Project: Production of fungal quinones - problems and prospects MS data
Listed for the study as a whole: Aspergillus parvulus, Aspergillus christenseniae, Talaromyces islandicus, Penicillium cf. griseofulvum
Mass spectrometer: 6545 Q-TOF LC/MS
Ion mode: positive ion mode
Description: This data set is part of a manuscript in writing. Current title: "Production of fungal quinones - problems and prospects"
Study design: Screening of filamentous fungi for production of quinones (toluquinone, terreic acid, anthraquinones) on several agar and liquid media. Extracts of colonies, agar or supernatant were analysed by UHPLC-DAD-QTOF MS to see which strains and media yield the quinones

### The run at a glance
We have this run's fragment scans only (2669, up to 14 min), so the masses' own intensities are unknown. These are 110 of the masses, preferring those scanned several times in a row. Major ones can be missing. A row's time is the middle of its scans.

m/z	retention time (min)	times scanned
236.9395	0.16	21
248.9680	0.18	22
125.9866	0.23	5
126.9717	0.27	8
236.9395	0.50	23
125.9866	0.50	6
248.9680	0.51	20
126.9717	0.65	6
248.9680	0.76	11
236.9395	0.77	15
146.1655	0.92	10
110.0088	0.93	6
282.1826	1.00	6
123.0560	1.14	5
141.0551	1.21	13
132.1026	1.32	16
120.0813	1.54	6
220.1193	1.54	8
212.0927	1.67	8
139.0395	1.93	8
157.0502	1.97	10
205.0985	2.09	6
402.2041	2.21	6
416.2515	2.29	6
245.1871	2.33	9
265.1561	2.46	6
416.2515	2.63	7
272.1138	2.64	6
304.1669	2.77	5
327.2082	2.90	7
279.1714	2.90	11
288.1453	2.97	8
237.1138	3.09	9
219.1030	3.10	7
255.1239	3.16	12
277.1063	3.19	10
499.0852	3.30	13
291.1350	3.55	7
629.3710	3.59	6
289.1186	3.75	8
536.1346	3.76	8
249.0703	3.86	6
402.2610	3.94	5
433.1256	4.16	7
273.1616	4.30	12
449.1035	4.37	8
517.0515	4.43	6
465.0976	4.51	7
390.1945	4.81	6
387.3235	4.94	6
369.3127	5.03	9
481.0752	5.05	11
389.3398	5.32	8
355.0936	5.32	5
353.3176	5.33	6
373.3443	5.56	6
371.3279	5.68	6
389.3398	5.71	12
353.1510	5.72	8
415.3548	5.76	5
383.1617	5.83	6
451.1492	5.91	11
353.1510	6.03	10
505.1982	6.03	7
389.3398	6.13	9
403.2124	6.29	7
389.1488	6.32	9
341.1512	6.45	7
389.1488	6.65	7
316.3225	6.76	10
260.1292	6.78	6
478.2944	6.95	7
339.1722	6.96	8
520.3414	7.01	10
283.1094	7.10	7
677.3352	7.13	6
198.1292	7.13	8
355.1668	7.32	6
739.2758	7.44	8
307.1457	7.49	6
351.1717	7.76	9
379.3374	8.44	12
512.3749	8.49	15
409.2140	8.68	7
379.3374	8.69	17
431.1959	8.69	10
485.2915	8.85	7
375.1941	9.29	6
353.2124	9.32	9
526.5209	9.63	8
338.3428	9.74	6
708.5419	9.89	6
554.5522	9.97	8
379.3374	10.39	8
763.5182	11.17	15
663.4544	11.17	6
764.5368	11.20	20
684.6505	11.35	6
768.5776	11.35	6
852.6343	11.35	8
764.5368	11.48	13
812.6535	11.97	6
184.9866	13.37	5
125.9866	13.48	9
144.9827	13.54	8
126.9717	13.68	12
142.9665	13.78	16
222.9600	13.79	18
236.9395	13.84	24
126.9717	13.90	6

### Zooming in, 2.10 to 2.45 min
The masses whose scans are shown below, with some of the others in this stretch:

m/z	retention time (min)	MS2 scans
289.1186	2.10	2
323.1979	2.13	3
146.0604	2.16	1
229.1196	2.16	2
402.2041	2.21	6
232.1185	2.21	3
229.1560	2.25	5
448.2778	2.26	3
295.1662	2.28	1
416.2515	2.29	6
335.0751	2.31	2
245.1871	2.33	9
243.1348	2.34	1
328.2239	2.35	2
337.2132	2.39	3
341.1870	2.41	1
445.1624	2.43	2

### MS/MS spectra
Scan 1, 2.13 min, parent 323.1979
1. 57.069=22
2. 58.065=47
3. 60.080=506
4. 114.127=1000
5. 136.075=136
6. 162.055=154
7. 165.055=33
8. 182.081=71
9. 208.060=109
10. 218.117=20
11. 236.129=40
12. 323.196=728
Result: The ion is C17H27N2O4+. Estimated probability 0.99. Likely class: Carboxylic acids and derivatives.
Fragment ions: 58.065 = C3H8N+; 60.080 = C3H10N+; 114.127 = C7H16N+; 136.075 = C8H10NO+; 162.055 = C9H8NO2+; 182.081 = C9H12NO3+; 208.060 = C10H10NO4+; 323.196 = C17H27N2O4+ (precursor)

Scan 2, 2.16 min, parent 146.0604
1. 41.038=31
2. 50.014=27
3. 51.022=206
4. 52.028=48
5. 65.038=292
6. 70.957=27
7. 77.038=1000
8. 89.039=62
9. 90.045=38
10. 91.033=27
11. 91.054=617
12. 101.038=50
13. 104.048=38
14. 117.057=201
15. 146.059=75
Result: The ion is C9H8NO+. Estimated probability 1.00. Likely class: Quinolines and derivatives. May be an in-source fragment.
Fragment ions: 51.022 = C4H3+ (loss of C5H5NO); 65.038 = C5H5+ (loss of C4H3NO); 77.038 = C6H5+ (loss of C3H3NO); 89.039 = C7H5+ (loss of C2H3NO); 91.054 = C7H7+ (loss of C2HNO); 101.038 = C8H5+ (loss of CH3NO); 117.057 = C8H7N+•; 146.059 = C9H8NO+ (precursor)

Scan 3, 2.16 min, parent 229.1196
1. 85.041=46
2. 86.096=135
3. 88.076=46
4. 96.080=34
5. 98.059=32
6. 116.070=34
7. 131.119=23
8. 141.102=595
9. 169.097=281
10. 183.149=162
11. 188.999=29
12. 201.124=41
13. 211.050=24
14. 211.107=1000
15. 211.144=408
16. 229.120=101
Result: Ion C10H17N2O4+, likely [M+H]+ of C10H16N2O4; structure open. Estimated probability 0.95. Likely class: Carboxylic acids and derivatives.
Chance of each structure for C10H16N2O4 [M+H]+: CC(C)CC1NC(=O)C(CC(=O)O)NC1=O (0.20); 2-(5-butan-2-yl-3,6-dioxopiperazin-2-yl)acetic acid, CCC(C)C1NC(=O)C(CC(=O)O)NC1=O (in silico) (0.04); something else (0.76)
Fragment ions: 86.096 = C5H12N+; 88.076 = C4H10NO+; 141.102 = C7H13N2O+ (loss of C3H4O3); 169.097 = C8H13N2O2+ (loss of C2H4O2); 201.124 = C9H17N2O3+ (loss of CO); 211.107 = C10H15N2O3+ (loss of H2O); 229.120 = C10H17N2O4+ (precursor)

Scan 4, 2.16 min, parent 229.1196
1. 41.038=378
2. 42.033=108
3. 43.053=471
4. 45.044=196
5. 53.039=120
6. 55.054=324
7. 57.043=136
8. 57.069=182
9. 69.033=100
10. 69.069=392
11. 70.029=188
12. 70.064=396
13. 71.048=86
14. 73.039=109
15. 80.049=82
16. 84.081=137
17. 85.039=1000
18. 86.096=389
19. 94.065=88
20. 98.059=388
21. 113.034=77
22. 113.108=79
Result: Ion C10H17N2O4+, likely [M+H]+ of C10H16N2O4; structure open. Estimated probability 0.93. Likely class: Carboxylic acids and derivatives.
Chance of each structure for C10H16N2O4 [M+H]+: CC(C)CC1NC(=O)C(CC(=O)O)NC1=O (0.14); something else (0.86)
Fragment ions: 41.038 = C3H5+; 42.033 = C2H4N+; 43.053 = C3H7+; 53.039 = C4H5+; 55.054 = C4H7+; 57.043 = C2H5N2+; 57.069 = C4H9+; 69.033 = C4H5O+; 69.069 = C5H9+; 70.029 = C3H4NO+; 70.064 = C4H8N+; 71.048 = C4H7O+; 73.039 = C2H5N2O+; 80.049 = C5H6N+; 84.081 = C5H10N+; 85.039 = C3H5N2O+; 86.096 = C5H12N+; 94.065 = C6H8N+; 98.059 = C5H8NO+; 113.034 = C4H5N2O2+; 113.108 = C6H13N2+

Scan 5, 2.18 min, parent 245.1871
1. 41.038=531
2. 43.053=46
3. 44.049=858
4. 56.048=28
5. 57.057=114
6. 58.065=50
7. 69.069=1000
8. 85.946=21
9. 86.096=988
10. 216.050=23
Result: Ion C12H25N2O3+, likely [M+H]+ of C12H24N2O3; structure open. Estimated probability 0.99. Likely class: Carboxylic acids and derivatives.
Fragment ions: 41.038 = C3H5+; 43.053 = C3H7+; 44.049 = C2H6N+; 58.065 = C3H8N+; 69.069 = C5H9+; 86.096 = C5H12N+

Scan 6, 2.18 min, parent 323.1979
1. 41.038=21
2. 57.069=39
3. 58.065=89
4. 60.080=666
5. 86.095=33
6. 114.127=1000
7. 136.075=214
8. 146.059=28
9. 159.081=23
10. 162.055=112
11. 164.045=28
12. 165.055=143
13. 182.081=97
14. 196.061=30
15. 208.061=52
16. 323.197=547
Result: The ion is C17H27N2O4+. Estimated probability 0.99. Likely class: Carboxylic acids and derivatives.
Fragment ions: 58.065 = C3H8N+; 60.080 = C3H10N+; 114.127 = C7H16N+; 136.075 = C8H10NO+; 162.055 = C9H8NO2+; 165.055 = C9H9O3+; 182.081 = C9H12NO3+; 208.061 = C10H10NO4+; 323.197 = C17H27N2O4+ (precursor)

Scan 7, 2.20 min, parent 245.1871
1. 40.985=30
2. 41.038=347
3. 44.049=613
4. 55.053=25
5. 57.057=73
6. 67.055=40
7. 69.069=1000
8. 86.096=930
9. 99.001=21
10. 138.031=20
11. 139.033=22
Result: Ion C12H25N2O3+, likely [M+H]+ of C12H24N2O3; structure open. Estimated probability 0.99. Likely class: Carboxylic acids and derivatives.
Fragment ions: 41.038 = C3H5+; 44.049 = C2H6N+; 69.069 = C5H9+; 86.096 = C5H12N+

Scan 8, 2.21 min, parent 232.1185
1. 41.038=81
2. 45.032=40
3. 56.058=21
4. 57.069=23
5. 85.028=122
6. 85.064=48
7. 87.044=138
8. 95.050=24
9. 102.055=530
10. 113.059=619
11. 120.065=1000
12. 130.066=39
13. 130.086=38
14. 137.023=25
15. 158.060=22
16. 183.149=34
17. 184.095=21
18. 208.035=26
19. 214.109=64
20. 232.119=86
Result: Ion C10H18NO5+, likely [M+H]+ of C10H17NO5; structure open. Estimated probability 0.92.
Chance of each structure for C10H17NO5 [M+H]+: CC(=CC(=O)N(O)CCCC(=O)O)CCO (in silico) (0.21); something else (0.79)
Fragment ions: 41.038 = C3H5+; 85.028 = C4H5O2+; 85.064 = C5H9O+; 87.044 = C4H7O2+; 102.055 = C4H8NO2+; 113.059 = C6H9O2+; 120.065 = C4H10NO3+; 232.119 = C10H18NO5+ (precursor)

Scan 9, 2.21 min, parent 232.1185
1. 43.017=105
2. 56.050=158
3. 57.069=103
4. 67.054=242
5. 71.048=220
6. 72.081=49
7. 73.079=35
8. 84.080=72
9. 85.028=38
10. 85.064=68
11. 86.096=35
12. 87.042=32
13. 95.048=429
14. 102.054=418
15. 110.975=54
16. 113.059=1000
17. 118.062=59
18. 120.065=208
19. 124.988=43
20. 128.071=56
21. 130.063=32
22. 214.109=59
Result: Ion C10H18NO5+, likely [M+H]+ of C10H17NO5; structure open. Estimated probability 0.88.
Chance of each structure for C10H17NO5 [M+H]+: CC(=CC(=O)N(O)CCCC(=O)O)CCO (in silico) (0.18); something else (0.82)
Fragment ions: 43.017 = C2H3O+; 56.050 = C3H6N+; 57.069 = C4H9+; 67.054 = C5H7+; 71.048 = C4H7O+; 72.081 = C4H10N+; 84.080 = C5H10N+; 85.064 = C5H9O+; 95.048 = C6H7O+; 102.054 = C4H8NO2+; 113.059 = C6H9O2+; 120.065 = C4H10NO3+; 128.071 = C6H10NO2+

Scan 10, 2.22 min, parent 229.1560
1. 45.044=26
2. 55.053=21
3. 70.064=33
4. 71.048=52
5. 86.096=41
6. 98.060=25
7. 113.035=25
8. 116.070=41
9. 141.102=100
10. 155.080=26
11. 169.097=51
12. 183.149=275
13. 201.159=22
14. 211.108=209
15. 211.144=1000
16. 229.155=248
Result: Ion C11H21N2O3+, likely [M+H]+ of C11H20N2O3; structure open. Estimated probability 0.96.
Chance of each structure for C11H20N2O3 [M+H]+: CC(C)CC1NC(=O)C(CCCO)NC1=O (in silico) (0.09); 5S-hydroxynorvaline-S-Ile, CCC(C)C1NC(=O)C(CCCO)NC1=O (0.04); something else (0.87)
Fragment ions: 71.048 = C4H7O+; 86.096 = C5H12N+; 116.070 = C5H10NO2+; 141.102 = C7H13N2O+ (loss of C4H8O2); 169.097 = C8H13N2O2+ (loss of C3H8O); 183.149 = C10H19N2O+ (loss of CH2O2); 211.144 = C11H19N2O2+ (loss of H2O); 229.155 = C11H21N2O3+ (precursor)

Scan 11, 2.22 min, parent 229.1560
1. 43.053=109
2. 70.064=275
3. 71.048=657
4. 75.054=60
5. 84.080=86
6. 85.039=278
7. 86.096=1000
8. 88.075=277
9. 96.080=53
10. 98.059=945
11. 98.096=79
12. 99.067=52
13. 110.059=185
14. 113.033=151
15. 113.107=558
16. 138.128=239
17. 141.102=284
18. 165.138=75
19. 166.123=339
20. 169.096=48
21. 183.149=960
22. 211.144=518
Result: Ion C11H21N2O3+, likely [M+H]+ of C11H20N2O3; structure open. Estimated probability 0.98.
Chance of each structure for C11H20N2O3 [M+H]+: CC(C)CC1NC(=O)C(CCCO)NC1=O (in silico) (0.12); 5S-hydroxynorvaline-S-Ile, CCC(C)C1NC(=O)C(CCCO)NC1=O (0.07); something else (0.81)
Fragment ions: 43.053 = C3H7+; 70.064 = C4H8N+; 71.048 = C4H7O+; 84.080 = C5H10N+; 85.039 = C3H5N2O+; 86.096 = C5H12N+; 88.075 = C4H10NO+; 96.080 = C6H10N+; 98.059 = C5H8NO+; 98.096 = C6H12N+; 110.059 = C6H8NO+; 113.033 = C4H5N2O2+; 113.107 = C6H13N2+; 138.128 = C9H16N+ (loss of C2H5NO3); 141.102 = C7H13N2O+ (loss of C4H8O2); 165.138 = C10H17N2+ (loss of CH2O2 + H2O); 166.123 = C10H16NO+ (loss of CH5NO2); 169.096 = C8H13N2O2+ (loss of C3H8O); 183.149 = C10H19N2O+ (loss of CH2O2); 211.144 = C11H19N2O2+ (loss of H2O)

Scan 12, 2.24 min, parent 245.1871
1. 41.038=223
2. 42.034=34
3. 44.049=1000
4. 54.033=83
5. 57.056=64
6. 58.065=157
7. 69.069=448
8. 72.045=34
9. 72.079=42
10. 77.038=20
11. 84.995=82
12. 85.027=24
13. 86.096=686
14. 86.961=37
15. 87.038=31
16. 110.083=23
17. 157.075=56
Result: Ion C12H25N2O3+, likely [M+H]+ of C12H24N2O3; structure open. Estimated probability 0.97. Likely class: Carboxylic acids and derivatives.
Fragment ions: 41.038 = C3H5+; 44.049 = C2H6N+; 54.033 = C3H4N+; 58.065 = C3H8N+; 69.069 = C5H9+; 86.096 = C5H12N+

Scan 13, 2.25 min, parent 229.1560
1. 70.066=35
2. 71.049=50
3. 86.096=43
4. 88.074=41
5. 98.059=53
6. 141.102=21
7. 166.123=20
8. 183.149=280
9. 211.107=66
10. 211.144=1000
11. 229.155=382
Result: Ion C11H21N2O3+, likely [M+H]+ of C11H20N2O3; structure open. Estimated probability 0.98.
Chance of each structure for C11H20N2O3 [M+H]+: CC(C)CC1NC(=O)C(CCCO)NC1=O (in silico) (0.09); 5S-hydroxynorvaline-S-Ile, CCC(C)C1NC(=O)C(CCCO)NC1=O (0.04); something else (0.87)
Fragment ions: 71.049 = C4H7O+; 86.096 = C5H12N+; 88.074 = C4H10NO+; 98.059 = C5H8NO+; 183.149 = C10H19N2O+ (loss of CH2O2); 211.144 = C11H19N2O2+ (loss of H2O); 229.155 = C11H21N2O3+ (precursor)

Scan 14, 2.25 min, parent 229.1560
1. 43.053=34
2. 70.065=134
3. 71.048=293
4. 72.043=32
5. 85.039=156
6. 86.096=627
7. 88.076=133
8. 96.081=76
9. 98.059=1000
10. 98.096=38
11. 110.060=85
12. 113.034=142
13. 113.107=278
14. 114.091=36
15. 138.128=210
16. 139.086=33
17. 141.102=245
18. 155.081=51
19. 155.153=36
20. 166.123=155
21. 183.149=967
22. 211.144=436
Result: Ion C11H21N2O3+, likely [M+H]+ of C11H20N2O3; structure open. Estimated probability 0.94.
Chance of each structure for C11H20N2O3 [M+H]+: CC(C)CC1NC(=O)C(CCCO)NC1=O (in silico) (0.09); 5S-hydroxynorvaline-S-Ile, CCC(C)C1NC(=O)C(CCCO)NC1=O (0.04); something else (0.87)
Fragment ions: 70.065 = C4H8N+; 71.048 = C4H7O+; 85.039 = C3H5N2O+; 86.096 = C5H12N+; 88.076 = C4H10NO+; 96.081 = C6H10N+; 98.059 = C5H8NO+; 110.060 = C6H8NO+; 113.034 = C4H5N2O2+; 113.107 = C6H13N2+; 138.128 = C9H16N+ (loss of C2H5NO3); 141.102 = C7H13N2O+ (loss of C4H8O2); 155.081 = C7H11N2O2+ (loss of C4H10O); 166.123 = C10H16NO+ (loss of CH5NO2); 183.149 = C10H19N2O+ (loss of CH2O2); 211.144 = C11H19N2O2+ (loss of H2O)

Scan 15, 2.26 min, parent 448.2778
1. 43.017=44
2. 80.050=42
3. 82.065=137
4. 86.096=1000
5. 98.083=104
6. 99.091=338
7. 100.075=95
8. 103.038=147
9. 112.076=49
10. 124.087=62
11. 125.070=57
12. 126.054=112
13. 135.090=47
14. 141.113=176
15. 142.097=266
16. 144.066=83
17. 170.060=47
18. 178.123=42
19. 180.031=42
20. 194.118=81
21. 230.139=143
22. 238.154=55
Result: Small ions: 144.066 C6H10NO3+, 103.038 C4H7O3+, 99.091 C5H11N2+, 86.096 C5H12N+, 82.065 C5H8N+. Possible markers: 86.096 (leucine or isoleucine immonium). No confident formula. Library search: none.

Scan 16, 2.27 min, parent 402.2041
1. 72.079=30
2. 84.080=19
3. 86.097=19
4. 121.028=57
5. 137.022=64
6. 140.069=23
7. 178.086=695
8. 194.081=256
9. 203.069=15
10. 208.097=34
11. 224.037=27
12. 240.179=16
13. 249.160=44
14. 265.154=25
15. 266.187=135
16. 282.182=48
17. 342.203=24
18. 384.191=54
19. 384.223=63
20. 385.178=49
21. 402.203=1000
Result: Tentative composition C21H28N3O5+. Estimated probability 0.70. Likely class: Benzene and substituted derivatives.
Fragment ions: 121.028 = C7H5O2+; 137.022 = C7H5O3+; 178.086 = C10H12NO2+; 194.081 = C10H12NO3+; 208.097 = C11H14NO3+; 249.160 = C14H21N2O2+; 266.187 = C14H24N3O2+; 384.191 = C21H26N3O4+ (loss of H2O); 402.203 = C21H28N3O5+ (precursor)

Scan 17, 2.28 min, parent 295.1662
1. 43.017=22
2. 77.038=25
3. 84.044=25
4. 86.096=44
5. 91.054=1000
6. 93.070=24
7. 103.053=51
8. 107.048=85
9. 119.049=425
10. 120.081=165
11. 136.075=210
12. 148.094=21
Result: Likely H-Tyr-Leu-OH, CC(C)CC(NC(=O)C(N)Cc1ccc(O)cc1)C(=O)O or a close isomer (C15H22N2O4, [M+H]+). Estimated probability 0.84. Likely class: Carboxylic acids and derivatives.
Chance of each structure for C15H22N2O4 [M+H]+: H-Tyr-Leu-OH, CC(C)CC(NC(=O)C(N)Cc1ccc(O)cc1)C(=O)O (0.37); something else (0.63)
Fragment ions: 86.096 = C5H12N+; 91.054 = C7H7+; 103.053 = C8H7+; 107.048 = C7H7O+; 119.049 = C8H7O+; 120.081 = C8H10N+; 136.075 = C8H10NO+

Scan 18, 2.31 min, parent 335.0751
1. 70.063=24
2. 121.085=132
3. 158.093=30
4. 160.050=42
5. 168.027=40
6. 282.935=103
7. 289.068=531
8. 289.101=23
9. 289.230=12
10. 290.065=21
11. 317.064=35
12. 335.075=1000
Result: Tentative composition C14H16NaO8+. Estimated probability 0.65.
Fragment ions: 289.068 = C13H14NaO6+ (loss of CH2O2); 317.064 = C14H14NaO7+ (loss of H2O); 335.075 = C14H16NaO8+ (precursor)

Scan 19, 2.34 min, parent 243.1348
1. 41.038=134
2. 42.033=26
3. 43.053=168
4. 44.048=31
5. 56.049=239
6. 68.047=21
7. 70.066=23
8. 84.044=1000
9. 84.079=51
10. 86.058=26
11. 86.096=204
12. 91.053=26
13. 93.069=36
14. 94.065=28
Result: Ion C11H19N2O4+, likely [M+H]+ of C11H18N2O4; structure open. Estimated probability 0.71. Likely class: Carboxylic acids and derivatives.
Chance of each structure: Pyroglutamylleucine, CC(C)CC(NC(=O)C1CCC(=O)N1)C(=O)O as [M+H]+ (0.16); CC(C)CC1NC(=O)C(CCC(=O)O)NC1=O as [M+H]+ (0.04); Glu-Leu, CC(C)CC(NC(=O)C(N)CCC(=O)O)C(=O)O as [M+H-H2O]+ (0.03); something else (0.77)
Fragment ions: 41.038 = C3H5+; 43.053 = C3H7+; 56.049 = C3H6N+; 84.044 = C4H6NO+; 86.096 = C5H12N+

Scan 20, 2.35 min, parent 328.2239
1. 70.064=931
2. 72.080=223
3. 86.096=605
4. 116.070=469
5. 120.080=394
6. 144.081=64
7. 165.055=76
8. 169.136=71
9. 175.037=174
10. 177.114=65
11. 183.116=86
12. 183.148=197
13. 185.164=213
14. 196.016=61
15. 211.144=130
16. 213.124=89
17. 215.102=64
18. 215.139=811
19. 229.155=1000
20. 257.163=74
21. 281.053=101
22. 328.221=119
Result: Ion C16H30N3O4+, likely [M+H]+ of C16H29N3O4; structure open. Estimated probability 0.70.
Fragment ions: 70.064 = C4H8N+; 72.080 = C4H10N+; 86.096 = C5H12N+; 116.070 = C5H10NO2+; 120.080 = C8H10N+; 144.081 = C10H10N+; 165.055 = C9H9O3+; 183.116 = C14H15+; 183.148 = C10H19N2O+; 185.164 = C10H21N2O+; 211.144 = C11H19N2O2+; 213.124 = C10H17N2O3+; 215.102 = C9H15N2O4+; 215.139 = C10H19N2O3+; 229.155 = C11H21N2O3+ (loss of C5H9NO); 257.163 = C16H21N2O+; 328.221 = C16H30N3O4+ (precursor)

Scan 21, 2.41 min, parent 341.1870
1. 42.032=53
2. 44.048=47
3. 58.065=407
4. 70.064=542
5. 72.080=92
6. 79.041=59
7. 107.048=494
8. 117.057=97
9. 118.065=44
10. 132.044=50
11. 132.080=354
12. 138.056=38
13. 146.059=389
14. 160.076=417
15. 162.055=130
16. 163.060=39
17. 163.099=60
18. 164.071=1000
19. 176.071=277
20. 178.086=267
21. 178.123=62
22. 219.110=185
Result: Tentative formulas, best first: C20H25N2O3+ 0.68. If right, neutral C20H24N2O3, [M+H]+. Assuming C20H25N2O3+: assigned ions: 178.123 C11H16NO+, 178.086 C10H12NO2+, 176.071 C10H10NO2+, 164.071 C9H10NO2+, 162.055 C9H8NO2+, 160.076 C10H10NO+, 146.059 C9H8NO+, 132.080 C9H10N+, 132.044 C8H6NO+, 118.065 C8H8N+, 107.048 C7H7O+, 72.080 C4H10N+, 70.064 C4H8N+, 58.065 C3H8N+. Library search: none.

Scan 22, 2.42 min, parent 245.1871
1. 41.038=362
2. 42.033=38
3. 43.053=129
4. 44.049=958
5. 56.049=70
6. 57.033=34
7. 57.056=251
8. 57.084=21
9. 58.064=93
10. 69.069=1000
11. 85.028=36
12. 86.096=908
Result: Ion C12H25N2O3+, likely [M+H]+ of C12H24N2O3; structure open. Estimated probability 0.99. Likely class: Carboxylic acids and derivatives.
Fragment ions: 41.038 = C3H5+; 43.053 = C3H7+; 44.049 = C2H6N+; 56.049 = C3H6N+; 58.064 = C3H8N+; 69.069 = C5H9+; 86.096 = C5H12N+

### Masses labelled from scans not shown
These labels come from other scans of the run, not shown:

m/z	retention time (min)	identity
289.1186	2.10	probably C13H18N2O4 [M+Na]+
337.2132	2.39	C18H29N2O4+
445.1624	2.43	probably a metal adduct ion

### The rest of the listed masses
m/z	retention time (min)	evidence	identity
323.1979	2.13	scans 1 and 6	C17H27N2O4+
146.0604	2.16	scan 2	C9H8NO+
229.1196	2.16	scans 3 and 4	probably C10H16N2O4 [M+H]+
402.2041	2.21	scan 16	tentatively C21H28N3O5+
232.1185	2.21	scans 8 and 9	probably C10H17NO5 [M+H]+
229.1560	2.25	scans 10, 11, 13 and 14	probably C11H20N2O3 [M+H]+
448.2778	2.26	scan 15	unlabelled
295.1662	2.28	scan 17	likely H-Tyr-Leu-OH or an isomer, C15H22N2O4 [M+H]+
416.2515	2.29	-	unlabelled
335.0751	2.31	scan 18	tentatively C14H16NaO8+
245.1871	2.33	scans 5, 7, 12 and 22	probably C12H24N2O3 [M+H]+
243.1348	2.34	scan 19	probably C11H18N2O4 [M+H]+
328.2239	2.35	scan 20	probably C16H29N3O4 [M+H]+
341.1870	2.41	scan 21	unlabelled